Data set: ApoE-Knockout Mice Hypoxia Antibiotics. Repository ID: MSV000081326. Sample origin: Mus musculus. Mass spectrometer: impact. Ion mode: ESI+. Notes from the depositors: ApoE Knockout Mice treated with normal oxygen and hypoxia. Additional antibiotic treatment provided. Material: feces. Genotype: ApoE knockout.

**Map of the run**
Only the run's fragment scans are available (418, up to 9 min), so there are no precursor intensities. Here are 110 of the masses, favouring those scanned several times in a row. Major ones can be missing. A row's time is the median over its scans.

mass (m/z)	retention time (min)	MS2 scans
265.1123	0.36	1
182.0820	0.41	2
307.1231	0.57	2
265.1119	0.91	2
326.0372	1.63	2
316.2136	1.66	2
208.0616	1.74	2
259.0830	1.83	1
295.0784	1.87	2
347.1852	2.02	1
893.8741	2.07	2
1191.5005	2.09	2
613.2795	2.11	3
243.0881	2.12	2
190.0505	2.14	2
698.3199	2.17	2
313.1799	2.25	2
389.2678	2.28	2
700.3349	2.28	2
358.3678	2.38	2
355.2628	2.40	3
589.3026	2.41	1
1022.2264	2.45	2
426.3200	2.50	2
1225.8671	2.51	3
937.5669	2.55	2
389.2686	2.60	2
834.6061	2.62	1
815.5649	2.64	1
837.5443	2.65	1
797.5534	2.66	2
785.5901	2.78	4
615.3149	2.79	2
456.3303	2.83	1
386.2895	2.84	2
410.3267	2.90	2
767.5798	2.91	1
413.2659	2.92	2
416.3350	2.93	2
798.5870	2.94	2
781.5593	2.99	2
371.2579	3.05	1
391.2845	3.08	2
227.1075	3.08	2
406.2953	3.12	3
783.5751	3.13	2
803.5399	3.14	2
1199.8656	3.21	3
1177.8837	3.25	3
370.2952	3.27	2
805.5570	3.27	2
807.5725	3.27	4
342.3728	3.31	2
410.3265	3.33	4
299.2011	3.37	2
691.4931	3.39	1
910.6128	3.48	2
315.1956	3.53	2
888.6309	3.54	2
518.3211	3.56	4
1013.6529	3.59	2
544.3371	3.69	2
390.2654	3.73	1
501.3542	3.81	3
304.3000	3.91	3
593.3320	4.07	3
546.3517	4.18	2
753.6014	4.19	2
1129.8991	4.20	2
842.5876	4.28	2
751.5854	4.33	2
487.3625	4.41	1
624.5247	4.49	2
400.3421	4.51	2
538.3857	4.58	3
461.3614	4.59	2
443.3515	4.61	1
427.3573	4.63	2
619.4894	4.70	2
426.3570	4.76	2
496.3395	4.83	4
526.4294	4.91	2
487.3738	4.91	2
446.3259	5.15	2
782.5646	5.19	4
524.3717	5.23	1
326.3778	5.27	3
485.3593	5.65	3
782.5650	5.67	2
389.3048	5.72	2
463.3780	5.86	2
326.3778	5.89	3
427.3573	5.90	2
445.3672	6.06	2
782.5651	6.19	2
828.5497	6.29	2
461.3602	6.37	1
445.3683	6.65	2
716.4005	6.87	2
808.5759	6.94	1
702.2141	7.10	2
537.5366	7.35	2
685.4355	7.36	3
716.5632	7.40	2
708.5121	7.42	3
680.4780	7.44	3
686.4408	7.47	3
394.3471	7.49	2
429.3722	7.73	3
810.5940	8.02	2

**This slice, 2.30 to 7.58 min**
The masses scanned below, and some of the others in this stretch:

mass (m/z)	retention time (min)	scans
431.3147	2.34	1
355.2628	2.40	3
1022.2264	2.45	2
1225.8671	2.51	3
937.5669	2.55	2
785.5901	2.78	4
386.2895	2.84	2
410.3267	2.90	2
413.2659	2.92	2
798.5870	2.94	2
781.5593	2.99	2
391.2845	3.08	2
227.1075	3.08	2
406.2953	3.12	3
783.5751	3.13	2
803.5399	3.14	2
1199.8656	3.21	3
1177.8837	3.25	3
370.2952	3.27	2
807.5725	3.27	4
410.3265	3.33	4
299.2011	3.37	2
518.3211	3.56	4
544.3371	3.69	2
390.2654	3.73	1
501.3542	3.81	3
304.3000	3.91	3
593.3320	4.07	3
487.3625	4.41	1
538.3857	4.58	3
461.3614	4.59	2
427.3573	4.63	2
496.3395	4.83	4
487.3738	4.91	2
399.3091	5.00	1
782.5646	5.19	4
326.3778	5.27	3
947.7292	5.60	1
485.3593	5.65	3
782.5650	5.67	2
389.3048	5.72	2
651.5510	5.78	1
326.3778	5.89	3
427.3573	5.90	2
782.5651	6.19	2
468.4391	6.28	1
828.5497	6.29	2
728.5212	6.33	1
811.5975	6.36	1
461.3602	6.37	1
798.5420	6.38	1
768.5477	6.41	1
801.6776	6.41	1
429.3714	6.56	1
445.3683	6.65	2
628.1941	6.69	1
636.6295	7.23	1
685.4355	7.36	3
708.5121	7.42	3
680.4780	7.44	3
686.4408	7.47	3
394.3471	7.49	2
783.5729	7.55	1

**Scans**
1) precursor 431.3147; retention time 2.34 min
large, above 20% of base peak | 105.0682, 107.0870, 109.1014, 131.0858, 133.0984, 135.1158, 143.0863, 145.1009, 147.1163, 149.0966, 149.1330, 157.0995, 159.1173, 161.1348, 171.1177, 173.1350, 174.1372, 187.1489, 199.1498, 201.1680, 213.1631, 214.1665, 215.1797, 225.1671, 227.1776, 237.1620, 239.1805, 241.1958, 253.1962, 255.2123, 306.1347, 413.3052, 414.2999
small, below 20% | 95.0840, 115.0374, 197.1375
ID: Peaks explained: 413.3052 C27H41O3+, 159.1173 C12H15+. The ion is C27H43O4+. Confidence 1.00. Class: Steroids and steroid derivatives.

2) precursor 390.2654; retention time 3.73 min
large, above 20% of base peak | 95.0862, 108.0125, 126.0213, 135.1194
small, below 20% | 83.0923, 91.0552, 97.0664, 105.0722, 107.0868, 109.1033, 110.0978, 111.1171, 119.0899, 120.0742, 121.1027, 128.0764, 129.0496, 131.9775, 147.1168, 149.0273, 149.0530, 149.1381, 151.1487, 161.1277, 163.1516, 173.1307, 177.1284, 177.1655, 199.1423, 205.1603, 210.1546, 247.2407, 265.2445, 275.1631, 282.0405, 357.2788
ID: A weak lead: FA 18:1 amide of taurine, C20H39NO4S, [M+H]+. Confidence 0.66.

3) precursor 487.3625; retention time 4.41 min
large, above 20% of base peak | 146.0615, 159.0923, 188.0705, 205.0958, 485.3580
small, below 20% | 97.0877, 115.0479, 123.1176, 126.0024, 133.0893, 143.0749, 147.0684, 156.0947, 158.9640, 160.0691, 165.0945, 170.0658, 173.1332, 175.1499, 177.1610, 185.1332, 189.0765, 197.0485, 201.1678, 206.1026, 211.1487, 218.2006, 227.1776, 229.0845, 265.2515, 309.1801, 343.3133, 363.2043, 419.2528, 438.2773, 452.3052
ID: Small ions: 173.1332 C13H17+, 123.1176 C9H15+.

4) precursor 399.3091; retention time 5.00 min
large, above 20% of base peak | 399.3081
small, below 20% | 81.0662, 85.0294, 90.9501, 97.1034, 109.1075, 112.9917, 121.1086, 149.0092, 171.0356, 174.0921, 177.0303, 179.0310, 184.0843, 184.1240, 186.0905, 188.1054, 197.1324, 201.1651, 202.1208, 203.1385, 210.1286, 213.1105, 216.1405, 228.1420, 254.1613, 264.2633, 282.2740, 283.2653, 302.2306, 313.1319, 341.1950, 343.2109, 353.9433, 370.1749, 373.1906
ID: Small ions: 85.0294 C4H5O2+.

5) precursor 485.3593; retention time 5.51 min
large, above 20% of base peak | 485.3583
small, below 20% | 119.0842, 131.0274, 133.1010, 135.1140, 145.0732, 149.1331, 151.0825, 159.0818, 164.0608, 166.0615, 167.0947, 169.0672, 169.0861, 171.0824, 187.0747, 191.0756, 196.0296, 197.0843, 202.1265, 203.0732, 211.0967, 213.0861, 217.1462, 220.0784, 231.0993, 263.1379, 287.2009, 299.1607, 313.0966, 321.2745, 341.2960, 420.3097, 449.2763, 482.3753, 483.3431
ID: The ion is C29H50NaO4+. Another ion of the same compound would help confirm this.

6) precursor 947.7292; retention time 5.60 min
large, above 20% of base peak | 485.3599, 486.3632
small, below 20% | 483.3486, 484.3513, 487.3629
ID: Tentative composition C58H100NaO8+. Another ion of the same compound would help confirm this. Confidence 0.71.

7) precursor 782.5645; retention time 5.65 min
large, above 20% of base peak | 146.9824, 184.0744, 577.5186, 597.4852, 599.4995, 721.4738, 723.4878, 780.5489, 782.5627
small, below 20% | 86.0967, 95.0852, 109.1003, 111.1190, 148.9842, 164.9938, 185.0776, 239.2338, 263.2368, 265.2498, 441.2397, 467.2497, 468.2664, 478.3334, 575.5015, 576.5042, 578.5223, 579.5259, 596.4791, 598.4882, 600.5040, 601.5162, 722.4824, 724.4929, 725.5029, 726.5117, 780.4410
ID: Losses from the precursor: C3H9N to 723.4878. Peaks explained: 146.9824 C2H5NaO4P+, 95.0852 C7H11+, 86.0967 C5H12N+. Likely the lipid PC 34:1 (C42H82NO8P, [M+Na]+). Confidence 0.86.

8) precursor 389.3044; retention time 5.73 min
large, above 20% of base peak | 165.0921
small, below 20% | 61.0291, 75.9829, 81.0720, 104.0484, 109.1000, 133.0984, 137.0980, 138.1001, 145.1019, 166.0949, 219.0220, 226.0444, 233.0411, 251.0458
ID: Assigned product ions: 165.0921 C10H13O2+, 137.0980 C9H13O+, 109.1000 C8H13+. Likely formula C25H40O3 ([M+H]+, ion C25H41O3+). Confidence 0.85. Class: Benzopyrans.
Chance of each structure for C25H40O3 [M+H]+: CC(=O)C(C)CCCC(C)CCCC1(C)CCc2c(C)c(O)c(C)c(C)c2O1 45% | CCCCCCCCCCC1(C)CCc2c(C)c(OC(C)=O)c(C)c(C)c2O1 4% | Cc1c(C)c2c(c(C)c1O)CCC(C)(CCCC(C)CCCC(C)CC=O)O2 (in silico) 3% | other 48%

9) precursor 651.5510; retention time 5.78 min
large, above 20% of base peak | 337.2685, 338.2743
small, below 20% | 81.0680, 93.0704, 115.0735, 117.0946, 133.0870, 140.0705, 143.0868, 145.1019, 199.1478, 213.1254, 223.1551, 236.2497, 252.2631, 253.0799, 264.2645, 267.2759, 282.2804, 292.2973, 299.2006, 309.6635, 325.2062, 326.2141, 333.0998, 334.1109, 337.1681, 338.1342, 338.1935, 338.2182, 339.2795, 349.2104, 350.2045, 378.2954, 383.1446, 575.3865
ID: The ion is C38H76NaO6+. This scan alone may not settle the call.

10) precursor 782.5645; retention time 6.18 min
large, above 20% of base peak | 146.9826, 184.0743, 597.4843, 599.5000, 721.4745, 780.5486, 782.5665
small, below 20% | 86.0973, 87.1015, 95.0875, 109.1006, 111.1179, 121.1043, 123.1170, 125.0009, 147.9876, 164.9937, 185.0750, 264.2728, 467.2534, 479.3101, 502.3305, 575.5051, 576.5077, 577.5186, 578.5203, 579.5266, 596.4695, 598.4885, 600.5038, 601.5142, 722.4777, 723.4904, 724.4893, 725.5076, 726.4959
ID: Losses from the precursor: C3H9N to 723.4904. Tentative composition C44H81NO8P+. Confidence 0.70. Class: Glycerophospholipids.

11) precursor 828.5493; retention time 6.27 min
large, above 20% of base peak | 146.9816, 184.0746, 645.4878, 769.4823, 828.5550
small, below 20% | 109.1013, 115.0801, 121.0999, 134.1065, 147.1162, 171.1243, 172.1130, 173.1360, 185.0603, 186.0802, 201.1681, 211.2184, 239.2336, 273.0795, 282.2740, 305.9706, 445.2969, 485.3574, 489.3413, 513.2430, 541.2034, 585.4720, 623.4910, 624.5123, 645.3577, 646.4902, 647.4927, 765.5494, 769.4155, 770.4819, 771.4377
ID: Losses from the precursor: C3H9N to 769.4823. Fragment formulas: 770.4819 C42H70NNaO8P+, 769.4823 C43H71NaO8P+, 172.1130 C12H14N+, 146.9816 C2H5NaO4P+. Tentative composition C46H80NNaO8P+. Confidence 0.56.

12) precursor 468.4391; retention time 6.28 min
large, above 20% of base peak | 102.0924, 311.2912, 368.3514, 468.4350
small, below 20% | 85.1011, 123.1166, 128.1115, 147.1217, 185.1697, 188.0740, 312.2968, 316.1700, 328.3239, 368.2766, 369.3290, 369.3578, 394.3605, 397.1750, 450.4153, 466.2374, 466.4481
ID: [M+H]+ of C29H57NO3; probably CCCCCCCCCCCCCCCCCC(=O)OCCN1C(C)(C)CC(O)CC1(C)C or a near isomer. Confidence 0.71. Class: Fatty Acyls. This scan alone may not settle the call.

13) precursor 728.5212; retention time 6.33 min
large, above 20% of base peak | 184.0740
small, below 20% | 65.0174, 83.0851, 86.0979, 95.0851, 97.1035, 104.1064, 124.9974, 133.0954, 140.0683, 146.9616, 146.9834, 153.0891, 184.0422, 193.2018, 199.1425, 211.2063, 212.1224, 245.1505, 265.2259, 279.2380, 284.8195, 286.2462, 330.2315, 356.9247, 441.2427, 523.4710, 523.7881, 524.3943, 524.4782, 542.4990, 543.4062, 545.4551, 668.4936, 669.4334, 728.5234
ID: Tentative composition C38H76NNaO8P+. Confidence 0.87.

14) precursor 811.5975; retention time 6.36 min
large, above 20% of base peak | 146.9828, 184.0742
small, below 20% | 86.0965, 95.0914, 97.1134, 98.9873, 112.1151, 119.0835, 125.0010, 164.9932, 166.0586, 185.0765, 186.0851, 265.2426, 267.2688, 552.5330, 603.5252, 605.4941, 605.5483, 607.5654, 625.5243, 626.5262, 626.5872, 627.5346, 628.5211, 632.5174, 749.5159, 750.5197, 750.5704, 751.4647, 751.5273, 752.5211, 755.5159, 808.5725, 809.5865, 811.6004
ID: A weak lead: PC 38:4, C46H84NO8P, [M+H]+. The selected precursor is its M+1 isotope peak. Confidence 0.68.

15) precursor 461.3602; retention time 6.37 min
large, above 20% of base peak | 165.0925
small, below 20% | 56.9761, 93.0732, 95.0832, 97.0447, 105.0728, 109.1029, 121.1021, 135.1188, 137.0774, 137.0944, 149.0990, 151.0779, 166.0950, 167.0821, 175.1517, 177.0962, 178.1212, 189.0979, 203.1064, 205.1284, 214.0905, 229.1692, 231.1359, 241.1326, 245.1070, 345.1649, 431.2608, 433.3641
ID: Tentative composition C29H49O4+. Confidence 0.59.
Chance of each structure for C29H48O4 [M+H]+: 13'-carboxy-alpha-tocopherol, Cc1c(C)c2c(c(C)c1O)CCC(C)(CCCC(C)CCCC(C)CCCC(C)C(=O)O)O2 44% | other 56%

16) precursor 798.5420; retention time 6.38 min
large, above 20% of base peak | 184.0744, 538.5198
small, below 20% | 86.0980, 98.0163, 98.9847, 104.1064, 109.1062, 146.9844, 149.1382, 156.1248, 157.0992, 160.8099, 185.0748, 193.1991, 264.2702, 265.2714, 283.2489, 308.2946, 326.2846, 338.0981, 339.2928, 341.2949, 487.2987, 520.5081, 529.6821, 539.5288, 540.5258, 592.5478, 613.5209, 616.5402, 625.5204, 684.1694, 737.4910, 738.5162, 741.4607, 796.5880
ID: A weak lead: PI-Cer 34:0;O3, C40H80NO12P, [M+H]+. This scan alone may not settle the call. Confidence 0.62.

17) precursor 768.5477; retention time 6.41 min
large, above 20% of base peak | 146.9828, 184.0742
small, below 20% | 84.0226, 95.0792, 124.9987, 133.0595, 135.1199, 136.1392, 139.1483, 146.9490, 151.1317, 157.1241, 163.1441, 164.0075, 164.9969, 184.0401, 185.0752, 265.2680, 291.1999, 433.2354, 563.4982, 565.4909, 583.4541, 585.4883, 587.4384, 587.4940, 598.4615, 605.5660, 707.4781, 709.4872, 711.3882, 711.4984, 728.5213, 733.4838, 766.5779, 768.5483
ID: Assigned ions: 709.4872 C40H70O8P+, 184.0742 C5H15NO4P+, 124.9987 C2H6O4P+. Tentative composition C43H79NO8P+.

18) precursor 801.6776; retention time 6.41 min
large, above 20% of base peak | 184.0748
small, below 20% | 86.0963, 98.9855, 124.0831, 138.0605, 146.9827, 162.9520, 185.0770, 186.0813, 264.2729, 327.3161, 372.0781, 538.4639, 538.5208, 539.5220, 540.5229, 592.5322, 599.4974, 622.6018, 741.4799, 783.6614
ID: Tentative composition C46H94N2O6P+. Confidence 0.56.

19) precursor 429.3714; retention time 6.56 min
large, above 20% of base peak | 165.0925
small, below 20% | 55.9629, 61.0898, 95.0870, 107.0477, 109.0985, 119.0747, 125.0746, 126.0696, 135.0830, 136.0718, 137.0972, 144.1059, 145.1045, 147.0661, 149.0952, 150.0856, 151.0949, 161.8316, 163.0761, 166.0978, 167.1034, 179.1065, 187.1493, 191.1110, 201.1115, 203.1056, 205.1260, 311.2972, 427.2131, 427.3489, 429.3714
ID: Likely formula C29H48O2 ([M+H]+, ion C29H49O2+). Confidence 0.81.
Chance of each structure for C29H48O2 [M+H]+: Cc1c(C)c2c(c(C)c1O)CCC(C)(C=CCC(C)CCCC(C)CCCC(C)C)O2 19% | Cc1c(C)c2c(c(C)c1O)CCC(C)(CCCC(C)CCCC(C)CCC1CC1C)O2 5% | C=C(C)C(CCC(C)CCCC(C)C)CCC1(C)CCc2c(C)c(O)c(C)c(C)c2O1 4% | CCCCCCCCCCCCCC=CCC1(C)CCc2c(C)c(O)c(C)c(C)c2O1 3% | other 69%

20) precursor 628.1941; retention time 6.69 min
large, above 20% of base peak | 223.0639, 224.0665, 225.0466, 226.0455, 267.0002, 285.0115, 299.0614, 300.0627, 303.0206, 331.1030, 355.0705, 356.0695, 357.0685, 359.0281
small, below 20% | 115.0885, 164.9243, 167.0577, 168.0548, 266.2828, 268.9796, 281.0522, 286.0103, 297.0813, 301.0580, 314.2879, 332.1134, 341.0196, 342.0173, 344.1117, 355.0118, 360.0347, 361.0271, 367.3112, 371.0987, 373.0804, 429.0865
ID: Small ions: 115.0885 C5H11N2O+.

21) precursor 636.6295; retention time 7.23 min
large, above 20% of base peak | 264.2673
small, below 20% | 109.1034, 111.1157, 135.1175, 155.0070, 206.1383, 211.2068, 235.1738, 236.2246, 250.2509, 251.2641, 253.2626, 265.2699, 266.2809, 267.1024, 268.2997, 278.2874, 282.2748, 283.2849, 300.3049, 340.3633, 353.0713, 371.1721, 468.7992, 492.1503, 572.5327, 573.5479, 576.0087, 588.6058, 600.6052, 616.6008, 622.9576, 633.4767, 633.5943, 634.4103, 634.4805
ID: Likely the lipid Cer 41:1;O2 (C41H81NO3, [M+H]+). Confidence 0.76.

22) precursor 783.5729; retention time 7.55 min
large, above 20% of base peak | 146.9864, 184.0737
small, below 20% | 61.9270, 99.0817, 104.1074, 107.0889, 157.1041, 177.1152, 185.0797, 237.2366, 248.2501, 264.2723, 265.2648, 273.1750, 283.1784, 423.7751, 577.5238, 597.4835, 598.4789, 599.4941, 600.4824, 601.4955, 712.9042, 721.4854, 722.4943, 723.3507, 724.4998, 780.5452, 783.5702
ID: The ion is C42H82NNaO8P+. Confidence 0.96. Class: Glycerophospholipids. The selected precursor is its M+1 isotope peak.

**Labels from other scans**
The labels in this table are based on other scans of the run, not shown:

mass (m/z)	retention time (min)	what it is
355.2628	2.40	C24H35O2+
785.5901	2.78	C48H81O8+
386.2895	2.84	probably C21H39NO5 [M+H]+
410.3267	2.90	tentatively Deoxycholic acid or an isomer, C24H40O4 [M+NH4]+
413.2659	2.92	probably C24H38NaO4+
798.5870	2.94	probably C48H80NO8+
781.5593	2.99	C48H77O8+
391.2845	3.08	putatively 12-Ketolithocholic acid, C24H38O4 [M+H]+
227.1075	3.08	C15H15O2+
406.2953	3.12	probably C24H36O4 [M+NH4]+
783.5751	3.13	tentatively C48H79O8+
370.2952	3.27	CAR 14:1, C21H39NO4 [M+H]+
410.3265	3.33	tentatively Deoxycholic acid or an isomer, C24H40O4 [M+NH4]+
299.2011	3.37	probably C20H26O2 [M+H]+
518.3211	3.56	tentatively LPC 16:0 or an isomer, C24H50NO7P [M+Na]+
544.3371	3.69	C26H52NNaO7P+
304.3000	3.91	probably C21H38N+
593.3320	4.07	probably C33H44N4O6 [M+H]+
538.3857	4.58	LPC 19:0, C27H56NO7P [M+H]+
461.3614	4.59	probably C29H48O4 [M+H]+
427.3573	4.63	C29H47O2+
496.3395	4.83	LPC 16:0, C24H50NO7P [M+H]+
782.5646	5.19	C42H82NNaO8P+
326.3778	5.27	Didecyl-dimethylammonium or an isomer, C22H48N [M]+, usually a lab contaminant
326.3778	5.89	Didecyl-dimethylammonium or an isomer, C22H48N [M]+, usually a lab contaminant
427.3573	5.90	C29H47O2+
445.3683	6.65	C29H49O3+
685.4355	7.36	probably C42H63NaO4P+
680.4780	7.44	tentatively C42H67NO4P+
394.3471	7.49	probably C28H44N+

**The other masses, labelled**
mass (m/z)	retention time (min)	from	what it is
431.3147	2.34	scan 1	C27H43O4+
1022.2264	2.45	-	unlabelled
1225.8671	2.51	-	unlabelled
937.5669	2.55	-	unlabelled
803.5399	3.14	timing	probably [2M+Na]+ of the molecule that gives 391.2845 (putatively 12-Ketolithocholic acid)
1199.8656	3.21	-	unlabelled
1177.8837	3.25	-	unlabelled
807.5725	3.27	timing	probably [2M+Na]+ of the molecule that gives 410.3265 (tentatively Deoxycholic acid or an isomer)
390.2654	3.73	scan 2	tentatively FA 18:1 amide of taurine, C20H39NO4S [M+H]+
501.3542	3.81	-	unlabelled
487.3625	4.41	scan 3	unlabelled
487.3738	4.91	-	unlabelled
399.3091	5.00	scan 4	unlabelled
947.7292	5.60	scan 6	tentatively C58H100NaO8+
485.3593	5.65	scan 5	probably C29H50NaO4+
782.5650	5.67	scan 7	likely PC 34:1, C42H82NO8P [M+Na]+
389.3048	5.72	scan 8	probably C25H40O3 [M+H]+
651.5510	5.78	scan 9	probably C38H76NaO6+
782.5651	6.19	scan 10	tentatively C44H81NO8P+
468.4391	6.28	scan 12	likely CCCCCCCCCCCCCCCCCC(=O)OCCN1C(C)(C)CC(O)CC1(C)C or an isomer, C29H57NO3 [M+H]+, usually a lab contaminant
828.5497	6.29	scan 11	tentatively C46H80NNaO8P+
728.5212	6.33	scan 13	tentatively C38H76NNaO8P+
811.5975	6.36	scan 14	perhaps an isotope peak of C46H85NO8P+
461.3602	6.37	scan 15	tentatively C29H49O4+
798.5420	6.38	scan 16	tentatively PI-Cer 34:0;O3, C40H80NO12P [M+H]+
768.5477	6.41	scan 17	tentatively C43H79NO8P+
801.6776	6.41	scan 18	tentatively C46H94N2O6P+
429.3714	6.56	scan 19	probably C29H48O2 [M+H]+
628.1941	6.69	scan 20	unlabelled
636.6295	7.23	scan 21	likely Cer 41:1;O2, C41H81NO3 [M+H]+
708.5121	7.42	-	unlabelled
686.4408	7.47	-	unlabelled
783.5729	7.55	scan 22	perhaps an isotope peak of C42H82NNaO8P+

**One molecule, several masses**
- At 3.08 min, 2 masses probably come from one molecule, putatively 12-Ketolithocholic acid (C24H38O4): 391.2845 [M+H]+ and 803.5399 [2M+Na]+.
- At 3.33 min, 2 masses probably come from one molecule, tentatively Deoxycholic acid or an isomer (C24H40O4): 410.3265 [M+NH4]+ and 807.5725 [2M+Na]+.